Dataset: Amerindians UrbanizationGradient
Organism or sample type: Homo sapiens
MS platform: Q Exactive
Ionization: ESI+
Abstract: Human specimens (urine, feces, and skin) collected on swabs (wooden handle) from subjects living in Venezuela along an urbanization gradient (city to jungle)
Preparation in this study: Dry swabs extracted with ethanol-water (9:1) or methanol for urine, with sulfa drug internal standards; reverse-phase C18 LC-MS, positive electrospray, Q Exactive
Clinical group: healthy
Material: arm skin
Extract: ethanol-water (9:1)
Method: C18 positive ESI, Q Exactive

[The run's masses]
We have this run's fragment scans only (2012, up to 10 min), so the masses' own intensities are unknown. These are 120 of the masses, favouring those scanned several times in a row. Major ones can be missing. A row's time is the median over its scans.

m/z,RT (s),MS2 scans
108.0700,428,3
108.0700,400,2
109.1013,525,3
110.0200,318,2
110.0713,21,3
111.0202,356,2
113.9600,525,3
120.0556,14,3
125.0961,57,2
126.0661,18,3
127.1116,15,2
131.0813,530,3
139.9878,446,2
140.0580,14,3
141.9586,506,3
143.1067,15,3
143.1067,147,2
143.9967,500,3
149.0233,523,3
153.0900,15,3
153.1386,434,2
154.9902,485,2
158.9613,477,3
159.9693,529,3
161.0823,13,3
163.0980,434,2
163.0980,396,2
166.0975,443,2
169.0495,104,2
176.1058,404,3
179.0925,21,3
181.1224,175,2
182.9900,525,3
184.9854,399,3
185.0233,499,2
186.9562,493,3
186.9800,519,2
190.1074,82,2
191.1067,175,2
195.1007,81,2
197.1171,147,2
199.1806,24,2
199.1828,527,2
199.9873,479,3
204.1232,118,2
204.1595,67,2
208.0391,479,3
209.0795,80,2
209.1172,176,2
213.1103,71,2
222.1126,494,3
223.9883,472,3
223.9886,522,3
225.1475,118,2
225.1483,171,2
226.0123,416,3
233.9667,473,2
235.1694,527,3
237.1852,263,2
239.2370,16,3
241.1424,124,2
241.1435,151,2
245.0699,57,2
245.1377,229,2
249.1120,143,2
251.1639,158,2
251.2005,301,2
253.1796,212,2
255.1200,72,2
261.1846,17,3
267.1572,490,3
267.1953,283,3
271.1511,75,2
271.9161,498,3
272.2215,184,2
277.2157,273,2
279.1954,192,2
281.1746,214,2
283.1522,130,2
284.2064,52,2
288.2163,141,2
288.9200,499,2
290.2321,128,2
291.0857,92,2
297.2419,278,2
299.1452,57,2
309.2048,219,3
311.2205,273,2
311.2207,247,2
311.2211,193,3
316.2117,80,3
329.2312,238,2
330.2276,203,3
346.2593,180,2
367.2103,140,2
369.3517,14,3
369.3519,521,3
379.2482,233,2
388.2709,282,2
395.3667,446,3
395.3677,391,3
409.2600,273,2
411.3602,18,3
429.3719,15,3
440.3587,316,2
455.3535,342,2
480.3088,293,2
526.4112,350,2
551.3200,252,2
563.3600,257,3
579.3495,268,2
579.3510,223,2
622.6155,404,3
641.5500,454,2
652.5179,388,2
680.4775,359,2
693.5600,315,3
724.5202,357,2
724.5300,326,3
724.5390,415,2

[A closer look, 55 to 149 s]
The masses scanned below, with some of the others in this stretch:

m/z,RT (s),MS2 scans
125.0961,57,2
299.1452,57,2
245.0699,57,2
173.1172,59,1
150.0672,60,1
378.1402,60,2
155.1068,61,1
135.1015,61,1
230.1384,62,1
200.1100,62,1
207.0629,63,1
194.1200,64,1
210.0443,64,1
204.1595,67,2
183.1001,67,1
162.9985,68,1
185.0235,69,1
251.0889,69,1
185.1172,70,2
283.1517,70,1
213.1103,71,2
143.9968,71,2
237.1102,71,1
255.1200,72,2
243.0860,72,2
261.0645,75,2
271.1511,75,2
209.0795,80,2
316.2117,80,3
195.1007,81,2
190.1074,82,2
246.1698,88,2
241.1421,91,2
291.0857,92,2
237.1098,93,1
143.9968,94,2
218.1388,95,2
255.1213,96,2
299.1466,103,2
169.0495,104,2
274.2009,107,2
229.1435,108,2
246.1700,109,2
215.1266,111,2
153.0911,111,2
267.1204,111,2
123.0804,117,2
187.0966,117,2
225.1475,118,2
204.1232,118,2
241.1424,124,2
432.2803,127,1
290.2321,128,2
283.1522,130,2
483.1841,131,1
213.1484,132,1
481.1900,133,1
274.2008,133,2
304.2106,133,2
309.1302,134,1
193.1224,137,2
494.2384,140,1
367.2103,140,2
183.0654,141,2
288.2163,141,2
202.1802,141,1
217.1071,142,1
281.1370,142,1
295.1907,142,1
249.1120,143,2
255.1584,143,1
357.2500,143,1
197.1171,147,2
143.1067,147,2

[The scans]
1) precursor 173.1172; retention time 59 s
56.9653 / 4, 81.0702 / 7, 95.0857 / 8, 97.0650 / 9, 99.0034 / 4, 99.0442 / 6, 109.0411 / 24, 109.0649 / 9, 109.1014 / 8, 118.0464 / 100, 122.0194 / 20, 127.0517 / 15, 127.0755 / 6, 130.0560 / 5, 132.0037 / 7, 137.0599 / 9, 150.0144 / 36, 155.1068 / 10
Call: Likely formula C9H16O3 ([M+H]+, ion C9H17O3+). Some main peaks are unassigned, so the spectrum may be mixed.

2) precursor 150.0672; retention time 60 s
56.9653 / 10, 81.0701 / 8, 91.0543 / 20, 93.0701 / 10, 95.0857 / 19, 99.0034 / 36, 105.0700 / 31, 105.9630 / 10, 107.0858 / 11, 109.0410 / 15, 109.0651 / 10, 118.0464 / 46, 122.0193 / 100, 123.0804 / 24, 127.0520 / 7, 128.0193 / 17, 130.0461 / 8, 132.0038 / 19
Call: Tentative composition C7H8N3O+. Possibly formed in the source. Some main peaks are unassigned, so the spectrum may be mixed.

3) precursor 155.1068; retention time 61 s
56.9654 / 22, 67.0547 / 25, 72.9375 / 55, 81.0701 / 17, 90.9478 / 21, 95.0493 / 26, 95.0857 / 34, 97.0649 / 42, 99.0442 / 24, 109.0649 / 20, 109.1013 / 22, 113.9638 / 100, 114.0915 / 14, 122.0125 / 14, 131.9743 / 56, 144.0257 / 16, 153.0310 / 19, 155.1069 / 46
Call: Likely formula C9H14O2 ([M+H]+, ion C9H15O2+). Some main peaks are unassigned, so the spectrum may be mixed.

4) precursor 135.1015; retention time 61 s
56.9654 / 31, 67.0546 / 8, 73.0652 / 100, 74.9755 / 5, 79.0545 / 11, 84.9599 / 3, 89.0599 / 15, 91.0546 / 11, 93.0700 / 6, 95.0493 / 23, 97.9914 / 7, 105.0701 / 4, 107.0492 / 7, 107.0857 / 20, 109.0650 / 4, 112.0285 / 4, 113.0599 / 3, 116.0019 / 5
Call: [M+H]+ of C6H14O3; best candidate, uncertain: 2-(2-Ethoxyethoxy)ethanol, CCOCCOCCO. Class: Organooxygen compounds.
Ranked candidates for C6H14O3 [M+H]+:
  53% 2-(2-Ethoxyethoxy)ethanol, CCOCCOCCO
  4% 2-(1-ethoxyethoxy)ethanol, CCOC(C)OCCO
  43% not listed
Peak formulas, by exact mass:
  67.0546: C5H7+
  73.0652: C4H9O+ (loss of C2H6O2)
  89.0599: C4H9O2+ (loss of C2H6O)

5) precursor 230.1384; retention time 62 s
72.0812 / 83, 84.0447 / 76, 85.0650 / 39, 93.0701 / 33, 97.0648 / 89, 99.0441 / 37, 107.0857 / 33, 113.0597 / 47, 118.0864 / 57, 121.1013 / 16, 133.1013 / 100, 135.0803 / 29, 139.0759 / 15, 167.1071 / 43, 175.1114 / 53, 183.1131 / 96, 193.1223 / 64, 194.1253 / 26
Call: Tentative composition C11H20NO4+.
Peak formulas, by exact mass:
  85.0650: C5H9O+ (loss of C6H11NO3)
  93.0701: C7H9+ (loss of C4H11NO4)
  97.0648: C6H9O+ (loss of C5H11NO3)
  99.0441: C5H7O2+ (loss of C6H13NO2)
  107.0857: C8H11+ (loss of C3H9NO4)
  113.0597: C6H9O2+ (loss of C5H11NO2)
  135.0803: C9H11O+
  139.0759: C8H11O2+ (loss of C3H9NO2)
  167.1071: C10H15O2+ (loss of CH5NO2)

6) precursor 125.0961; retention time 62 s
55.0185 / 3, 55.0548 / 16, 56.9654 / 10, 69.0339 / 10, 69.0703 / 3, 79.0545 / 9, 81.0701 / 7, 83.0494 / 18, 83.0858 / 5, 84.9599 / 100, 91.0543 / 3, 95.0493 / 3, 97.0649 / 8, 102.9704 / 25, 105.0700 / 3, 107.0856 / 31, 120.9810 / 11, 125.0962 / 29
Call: Tentative composition C8H13O+. Possibly formed in the source. Some main peaks are unassigned, so the spectrum may be mixed.

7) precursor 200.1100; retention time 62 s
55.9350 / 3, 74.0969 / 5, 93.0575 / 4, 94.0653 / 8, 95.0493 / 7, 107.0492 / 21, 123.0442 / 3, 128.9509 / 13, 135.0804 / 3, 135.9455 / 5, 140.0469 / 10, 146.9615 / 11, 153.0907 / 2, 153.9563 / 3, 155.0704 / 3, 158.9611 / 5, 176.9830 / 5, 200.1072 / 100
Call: Likely formula C13H13NO ([M+H]+, ion C13H14NO+).

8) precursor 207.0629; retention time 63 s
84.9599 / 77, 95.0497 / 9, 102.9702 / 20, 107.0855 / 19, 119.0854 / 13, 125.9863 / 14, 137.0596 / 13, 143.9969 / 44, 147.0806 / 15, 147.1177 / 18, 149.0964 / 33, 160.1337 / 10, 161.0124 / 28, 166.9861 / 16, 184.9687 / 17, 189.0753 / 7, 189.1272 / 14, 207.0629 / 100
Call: Composition C9H12NaO4+; not identified further. Another ion of the same compound would help confirm this. Some main peaks are unassigned, so the spectrum may be mixed.

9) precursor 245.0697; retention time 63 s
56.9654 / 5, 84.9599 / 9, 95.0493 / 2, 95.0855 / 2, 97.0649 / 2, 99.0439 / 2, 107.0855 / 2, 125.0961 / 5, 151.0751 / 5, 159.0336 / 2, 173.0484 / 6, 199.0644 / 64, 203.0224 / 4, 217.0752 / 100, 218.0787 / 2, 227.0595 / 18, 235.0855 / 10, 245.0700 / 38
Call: Reads as metal adduct ion.

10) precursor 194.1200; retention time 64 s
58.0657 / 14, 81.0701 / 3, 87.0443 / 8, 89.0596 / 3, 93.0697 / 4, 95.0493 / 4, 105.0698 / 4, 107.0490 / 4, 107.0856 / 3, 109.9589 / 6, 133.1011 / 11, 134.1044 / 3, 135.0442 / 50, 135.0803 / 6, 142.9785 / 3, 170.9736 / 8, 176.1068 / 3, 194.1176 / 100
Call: Low-mass fragments fit 89.0596 C4H9O2+, 58.0657 C3H8N+. Formula: undetermined. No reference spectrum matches.

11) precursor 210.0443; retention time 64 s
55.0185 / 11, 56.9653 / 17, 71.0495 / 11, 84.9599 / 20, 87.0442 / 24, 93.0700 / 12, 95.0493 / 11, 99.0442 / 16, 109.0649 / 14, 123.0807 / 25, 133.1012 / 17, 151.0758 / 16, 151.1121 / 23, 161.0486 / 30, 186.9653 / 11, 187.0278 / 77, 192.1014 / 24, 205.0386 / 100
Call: Reads as calcium adduct ion (CaC8H12NO3+).

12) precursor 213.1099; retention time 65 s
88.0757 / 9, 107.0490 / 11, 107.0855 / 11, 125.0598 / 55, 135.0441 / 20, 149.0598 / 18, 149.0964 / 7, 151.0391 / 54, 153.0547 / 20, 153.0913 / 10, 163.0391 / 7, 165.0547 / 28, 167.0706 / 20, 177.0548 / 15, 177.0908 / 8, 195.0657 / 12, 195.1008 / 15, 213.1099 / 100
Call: Low-mass fragments fit 88.0757 C4H10NO+. Formula: undetermined. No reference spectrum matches.

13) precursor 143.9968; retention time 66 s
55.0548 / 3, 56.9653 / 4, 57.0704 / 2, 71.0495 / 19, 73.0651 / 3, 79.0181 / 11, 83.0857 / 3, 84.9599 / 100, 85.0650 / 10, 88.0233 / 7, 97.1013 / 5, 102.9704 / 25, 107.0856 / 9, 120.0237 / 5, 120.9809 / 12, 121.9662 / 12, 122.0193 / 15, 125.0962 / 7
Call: Reads as inorganic or metal-containing ion.

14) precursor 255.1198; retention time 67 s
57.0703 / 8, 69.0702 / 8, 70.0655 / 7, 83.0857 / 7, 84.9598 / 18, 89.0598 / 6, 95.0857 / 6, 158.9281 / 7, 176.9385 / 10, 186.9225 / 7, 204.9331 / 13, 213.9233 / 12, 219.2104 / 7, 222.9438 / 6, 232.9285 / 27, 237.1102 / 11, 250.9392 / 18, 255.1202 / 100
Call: Precursor loses H2O to 237.1102. Low-mass fragments fit 95.0857 C7H11+, 89.0598 C4H9O2+, 83.0857 C6H11+, 69.0702 C5H9+, 57.0703 C4H9+. Possible markers: 89.0598 (polyethylene glycol unit). Formula: undetermined. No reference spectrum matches.

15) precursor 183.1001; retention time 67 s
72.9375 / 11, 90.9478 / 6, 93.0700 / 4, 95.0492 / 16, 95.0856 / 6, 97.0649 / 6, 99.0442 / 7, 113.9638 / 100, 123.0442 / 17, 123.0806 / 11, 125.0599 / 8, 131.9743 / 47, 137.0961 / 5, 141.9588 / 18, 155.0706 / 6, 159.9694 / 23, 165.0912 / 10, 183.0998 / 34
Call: Low-mass fragments fit 155.0706 C8H11O3+, 125.0599 C7H9O2+, 99.0442 C5H7O2+, 95.0856 C7H11+. Formula: undetermined. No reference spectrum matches.

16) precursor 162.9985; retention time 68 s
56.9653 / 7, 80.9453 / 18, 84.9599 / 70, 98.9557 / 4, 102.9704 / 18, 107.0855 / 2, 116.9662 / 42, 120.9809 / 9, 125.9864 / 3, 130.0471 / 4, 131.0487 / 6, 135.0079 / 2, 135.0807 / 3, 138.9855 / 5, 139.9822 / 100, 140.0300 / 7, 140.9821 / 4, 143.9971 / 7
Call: Reads as inorganic or metal-containing ion. A better scan would help confirm this.

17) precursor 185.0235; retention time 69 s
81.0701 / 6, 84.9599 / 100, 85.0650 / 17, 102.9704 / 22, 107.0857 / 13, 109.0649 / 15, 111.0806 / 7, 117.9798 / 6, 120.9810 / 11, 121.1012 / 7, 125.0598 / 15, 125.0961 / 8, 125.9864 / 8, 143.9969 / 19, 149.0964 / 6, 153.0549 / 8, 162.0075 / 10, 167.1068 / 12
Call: Reads as calcium adduct ion (CaC6H8N3Na+).

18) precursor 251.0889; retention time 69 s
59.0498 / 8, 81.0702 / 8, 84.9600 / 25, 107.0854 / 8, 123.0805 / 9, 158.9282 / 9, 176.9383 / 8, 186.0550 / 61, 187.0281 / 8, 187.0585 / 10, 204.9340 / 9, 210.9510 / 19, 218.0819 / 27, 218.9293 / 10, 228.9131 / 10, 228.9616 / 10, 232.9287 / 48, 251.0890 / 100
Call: Low-mass fragments fit 107.0854 C8H11+, 81.0702 C6H9+, 59.0498 C3H7O+. Formula: undetermined. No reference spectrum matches.

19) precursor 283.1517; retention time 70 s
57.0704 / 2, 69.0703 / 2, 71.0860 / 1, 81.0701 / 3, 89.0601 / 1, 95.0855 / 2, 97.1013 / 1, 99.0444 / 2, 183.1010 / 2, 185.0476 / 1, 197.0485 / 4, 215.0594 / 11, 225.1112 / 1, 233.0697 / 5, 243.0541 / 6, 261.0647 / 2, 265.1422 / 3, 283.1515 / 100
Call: Likely formula C13H24O5 ([M+Na]+, ion C13H24NaO5+).

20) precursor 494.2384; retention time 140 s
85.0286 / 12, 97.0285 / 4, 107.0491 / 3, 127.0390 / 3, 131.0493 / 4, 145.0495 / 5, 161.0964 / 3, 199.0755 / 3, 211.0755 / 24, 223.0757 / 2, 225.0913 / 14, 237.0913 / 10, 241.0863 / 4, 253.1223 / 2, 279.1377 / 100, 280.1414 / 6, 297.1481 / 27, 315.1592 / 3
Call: Likely formula C25H32O9 ([M+NH4]+, ion C25H36NO9+). Some main peaks are unassigned, so the spectrum may be mixed.

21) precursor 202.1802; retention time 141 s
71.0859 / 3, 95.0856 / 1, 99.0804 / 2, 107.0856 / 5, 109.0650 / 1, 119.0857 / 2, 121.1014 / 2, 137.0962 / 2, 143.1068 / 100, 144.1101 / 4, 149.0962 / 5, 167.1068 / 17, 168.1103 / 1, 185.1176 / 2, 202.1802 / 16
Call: [M]+ of C11H24NO2, probably Hexanoylcholine, CCCCCC(=O)OCC[N+](C)(C)C. Class: Organonitrogen compounds.
Ranked candidates for C11H24NO2 [M]+:
  72% Hexanoylcholine, CCCCCC(=O)OCC[N+](C)(C)C
  28% not listed
Peak formulas, by exact mass:
  107.0856: C8H11+
  143.1068: C8H15O2+ (*CCOC(=O)CCCCC)
  202.1802: C11H24NO2+ (precursor)

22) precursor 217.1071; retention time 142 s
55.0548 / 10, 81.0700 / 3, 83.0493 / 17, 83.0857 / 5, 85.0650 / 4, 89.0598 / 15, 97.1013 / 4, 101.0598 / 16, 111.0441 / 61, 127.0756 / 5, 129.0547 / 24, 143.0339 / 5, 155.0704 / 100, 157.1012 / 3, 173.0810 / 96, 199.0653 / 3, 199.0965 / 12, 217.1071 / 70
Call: [M+H]+ of C10H16O5; best candidate, uncertain: Lactone G (AA-DEG), O=C1CCCCC(=O)OCCOCCO1.
Ranked candidates for C10H16O5 [M+H]+:
  62% Lactone G (AA-DEG), O=C1CCCCC(=O)OCCOCCO1
  38% not listed
Peak formulas, by exact mass:
  55.0548: C4H7+ (loss of C6H10O5)
  83.0493: C5H7O+ (loss of C5H10O4)
  83.0857: C6H11+ (loss of C4H6O5)
  85.0650: C5H9O+ (loss of C5H8O4)
  89.0598: C4H9O2+ (loss of C6H8O3)
  101.0598: C5H9O2+ (loss of C5H8O3)
  111.0441: C6H7O2+ (loss of C4H10O3)
  127.0756: C7H11O2+ (loss of C3H6O3)
  129.0547: C6H9O3+ (loss of C4H8O2)
  143.0339: C6H7O4+ (loss of C4H10O)
  155.0704: C8H11O3+ (loss of C2H6O2)
  173.0810: C8H13O4+ (loss of C2H4O)
  199.0965: C10H15O4+ (loss of H2O)
  217.1071: C10H17O5+ (precursor)

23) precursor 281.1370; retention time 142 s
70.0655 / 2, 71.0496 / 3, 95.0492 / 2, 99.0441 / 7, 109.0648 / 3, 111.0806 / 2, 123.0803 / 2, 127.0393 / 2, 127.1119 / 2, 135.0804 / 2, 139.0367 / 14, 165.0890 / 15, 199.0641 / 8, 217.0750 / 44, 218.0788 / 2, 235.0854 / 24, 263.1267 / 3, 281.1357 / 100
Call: Tentative composition C13H22NaO5+. Another ion of the same compound would help confirm this.

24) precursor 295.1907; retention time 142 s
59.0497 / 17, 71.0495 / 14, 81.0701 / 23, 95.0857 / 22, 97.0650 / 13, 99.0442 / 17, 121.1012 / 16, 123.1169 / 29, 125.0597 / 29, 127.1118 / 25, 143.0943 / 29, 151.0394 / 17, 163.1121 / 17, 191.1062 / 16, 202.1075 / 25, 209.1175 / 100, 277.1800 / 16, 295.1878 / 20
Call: Likely formula C17H26O4 ([M+H]+, ion C17H27O4+).
Peak formulas, by exact mass:
  59.0497: C3H7O+
  71.0495: C4H7O+
  81.0701: C6H9+
  95.0857: C7H11+
  97.0650: C6H9O+ (loss of C11H18O3)
  99.0442: C5H7O2+ (loss of C12H20O2)
  123.1169: C9H15+ (loss of C8H12O4)
  125.0597: C7H9O2+ (loss of C10H18O2)
  127.1118: C8H15O+ (loss of C9H12O3)
  151.0394: C8H7O3+ (loss of C9H20O)
  163.1121: C11H15O+ (loss of C6H12O3)
  191.1062: C12H15O2+ (loss of C5H12O2)
  209.1175: C12H17O3+ (loss of C5H10O)
  277.1800: C17H25O3+ (loss of H2O)
  295.1878: C17H27O4+ (precursor)

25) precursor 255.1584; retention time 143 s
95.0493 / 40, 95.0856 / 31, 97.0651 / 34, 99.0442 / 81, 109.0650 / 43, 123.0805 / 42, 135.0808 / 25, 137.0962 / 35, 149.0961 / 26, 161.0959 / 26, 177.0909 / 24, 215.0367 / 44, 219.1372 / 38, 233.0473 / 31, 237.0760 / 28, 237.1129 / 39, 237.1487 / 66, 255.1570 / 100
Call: Precursor loses H2O to 237.1487, 2 H2O to 219.1372. Low-mass fragments fit 135.0808 C9H11O+, 109.0650 C7H9O+, 99.0442 C5H7O2+, 97.0651 C6H9O+, 95.0856 C7H11+, 95.0493 C6H7O+. Formula: undetermined. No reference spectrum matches.

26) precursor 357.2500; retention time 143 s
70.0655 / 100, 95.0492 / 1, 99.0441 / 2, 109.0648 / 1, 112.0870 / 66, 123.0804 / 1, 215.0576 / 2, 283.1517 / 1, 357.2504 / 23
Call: Tentative formulas, best first: C17H33N4O4+, score 0.65. The first would be C17H32N4O4 as [M+H]+. Under C17H33N4O4+: assigned product ions: 112.0870 C5H10N3+, 70.0655 C4H8N+. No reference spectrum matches.

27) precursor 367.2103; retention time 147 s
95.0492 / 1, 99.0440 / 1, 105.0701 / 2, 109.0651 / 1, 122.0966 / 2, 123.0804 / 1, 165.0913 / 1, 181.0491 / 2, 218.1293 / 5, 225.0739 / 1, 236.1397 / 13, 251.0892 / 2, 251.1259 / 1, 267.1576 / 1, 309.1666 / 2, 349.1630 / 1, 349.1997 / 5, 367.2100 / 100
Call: [M+Na]+ of C18H32O6; a weak lead is delta14-9-PhytoF, CCC(O)C=CC(O)C1CC(O)C(CCCCCCCC(=O)O)O1 or something close to it.
Ranked candidates for C18H32O6 [M+Na]+:
  14% delta14-9-PhytoF, CCC(O)C=CC(O)C1CC(O)C(CCCCCCCC(=O)O)O1
  6% delta10-13-PhytoF, CCC1OC(C(O)C=CC(O)CCCCCCCC(=O)O)CC1O
  6% delta14-10-PhytoF, CCC(O)C=CC1OC(C(O)CCCCCCCC(=O)O)CC1O
  6% FA 18:2+4O, CCC(O)C1CC(O)C(C=CC(O)CCCCCCCC(=O)O)O1
  5% CCC(O)C1CC(O)C(CC=CCC(O)CCCCCC(=O)O)O1
  63% not listed
Peak formulas, by exact mass:
  95.0492: C6H7O+
  99.0440: C5H7O2+
  105.0701: C8H9+
  109.0651: C7H9O+
  165.0913: C10H13O2+
  181.0491: C9H9O4+
  225.0739: C9H14NaO5+ (loss of C9H18O)
  251.0892: C11H16NaO5+ (loss of C7H16O)
  251.1259: C12H20NaO4+ (loss of C6H12O2)
  267.1576: C13H24NaO4+ (loss of C5H8O2)
  309.1666: C15H26NaO5+ (loss of C3H6O)
  349.1997: C18H30NaO5+ (loss of H2O)
  367.2100: C18H32NaO6+ (precursor)

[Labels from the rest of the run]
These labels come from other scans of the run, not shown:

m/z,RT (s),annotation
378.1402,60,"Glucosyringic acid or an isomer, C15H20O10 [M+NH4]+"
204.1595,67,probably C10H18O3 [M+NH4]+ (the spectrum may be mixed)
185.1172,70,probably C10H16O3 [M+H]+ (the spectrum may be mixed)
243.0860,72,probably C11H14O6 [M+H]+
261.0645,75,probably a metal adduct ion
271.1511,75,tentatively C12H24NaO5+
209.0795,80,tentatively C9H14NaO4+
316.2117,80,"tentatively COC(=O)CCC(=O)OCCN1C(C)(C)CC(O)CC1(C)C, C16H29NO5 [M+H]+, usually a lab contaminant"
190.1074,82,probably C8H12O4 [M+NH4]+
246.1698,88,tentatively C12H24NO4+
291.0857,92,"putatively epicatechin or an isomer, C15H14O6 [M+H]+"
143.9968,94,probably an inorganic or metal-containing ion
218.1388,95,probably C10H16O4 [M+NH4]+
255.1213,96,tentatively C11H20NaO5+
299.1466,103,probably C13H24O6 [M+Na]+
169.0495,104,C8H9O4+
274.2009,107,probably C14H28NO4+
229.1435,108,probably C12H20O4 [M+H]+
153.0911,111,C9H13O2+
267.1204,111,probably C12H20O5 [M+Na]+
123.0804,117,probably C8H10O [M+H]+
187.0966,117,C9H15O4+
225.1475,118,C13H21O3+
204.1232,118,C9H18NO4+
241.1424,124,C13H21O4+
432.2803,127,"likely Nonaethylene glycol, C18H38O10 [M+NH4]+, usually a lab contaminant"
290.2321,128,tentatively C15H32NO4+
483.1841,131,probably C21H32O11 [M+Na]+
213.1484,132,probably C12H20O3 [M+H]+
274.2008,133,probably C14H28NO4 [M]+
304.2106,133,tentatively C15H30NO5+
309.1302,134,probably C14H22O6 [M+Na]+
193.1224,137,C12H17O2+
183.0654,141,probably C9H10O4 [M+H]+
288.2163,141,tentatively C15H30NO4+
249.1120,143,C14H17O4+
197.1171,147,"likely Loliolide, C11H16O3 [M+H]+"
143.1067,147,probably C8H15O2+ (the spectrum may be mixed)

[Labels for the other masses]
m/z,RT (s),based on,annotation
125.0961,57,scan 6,tentatively C8H13O+ (the spectrum may be mixed)
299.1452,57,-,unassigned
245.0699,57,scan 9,probably a metal adduct ion
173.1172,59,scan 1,probably C9H16O3 [M+H]+ (the spectrum may be mixed)
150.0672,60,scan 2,tentatively C7H8N3O+ (the spectrum may be mixed)
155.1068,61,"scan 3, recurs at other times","probably C9H14O2 [M+H]+ (the spectrum may be mixed) (perhaps background, or a peak's tail)"
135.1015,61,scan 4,"tentatively 2-(2-Ethoxyethoxy)ethanol, C6H14O3 [M+H]+, usually a lab contaminant"
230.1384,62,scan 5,tentatively C11H20NO4+
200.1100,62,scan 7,probably C13H13NO [M+H]+
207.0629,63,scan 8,probably C9H12NaO4+ (the spectrum may be mixed)
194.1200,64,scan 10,unassigned
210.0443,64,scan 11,probably a calcium adduct ion
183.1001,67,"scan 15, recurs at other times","unassigned (perhaps background, or a peak's tail)"
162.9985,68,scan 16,probably an inorganic or metal-containing ion
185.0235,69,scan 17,probably a calcium adduct ion
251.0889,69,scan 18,unassigned
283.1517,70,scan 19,probably C13H24O5 [M+Na]+
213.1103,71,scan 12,unassigned
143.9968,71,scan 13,probably an inorganic or metal-containing ion
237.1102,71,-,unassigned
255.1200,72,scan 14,unassigned
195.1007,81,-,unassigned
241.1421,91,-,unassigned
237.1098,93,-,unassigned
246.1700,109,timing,probably [M+NH4]+ of the molecule that gives 229.1435 (C12H20O4)
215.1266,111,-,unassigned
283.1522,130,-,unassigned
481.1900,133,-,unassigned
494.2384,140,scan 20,probably C25H32O9 [M+NH4]+ (the spectrum may be mixed)
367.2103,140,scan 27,"tentatively delta14-9-PhytoF or an isomer, C18H32O6 [M+Na]+"
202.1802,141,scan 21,"likely Hexanoylcholine, C11H24NO2 [M]+"
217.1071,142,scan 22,"tentatively Lactone G (AA-DEG), C10H16O5 [M+H]+, usually a lab contaminant"
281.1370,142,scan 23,tentatively C13H22NaO5+
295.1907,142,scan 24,probably C17H26O4 [M+H]+
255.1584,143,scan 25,unassigned
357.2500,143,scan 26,unassigned

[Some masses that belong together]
- At 108 s, 2 masses probably come from one molecule, C12H20O4: 229.1435 [M+H]+ and 246.1700 [M+NH4]+.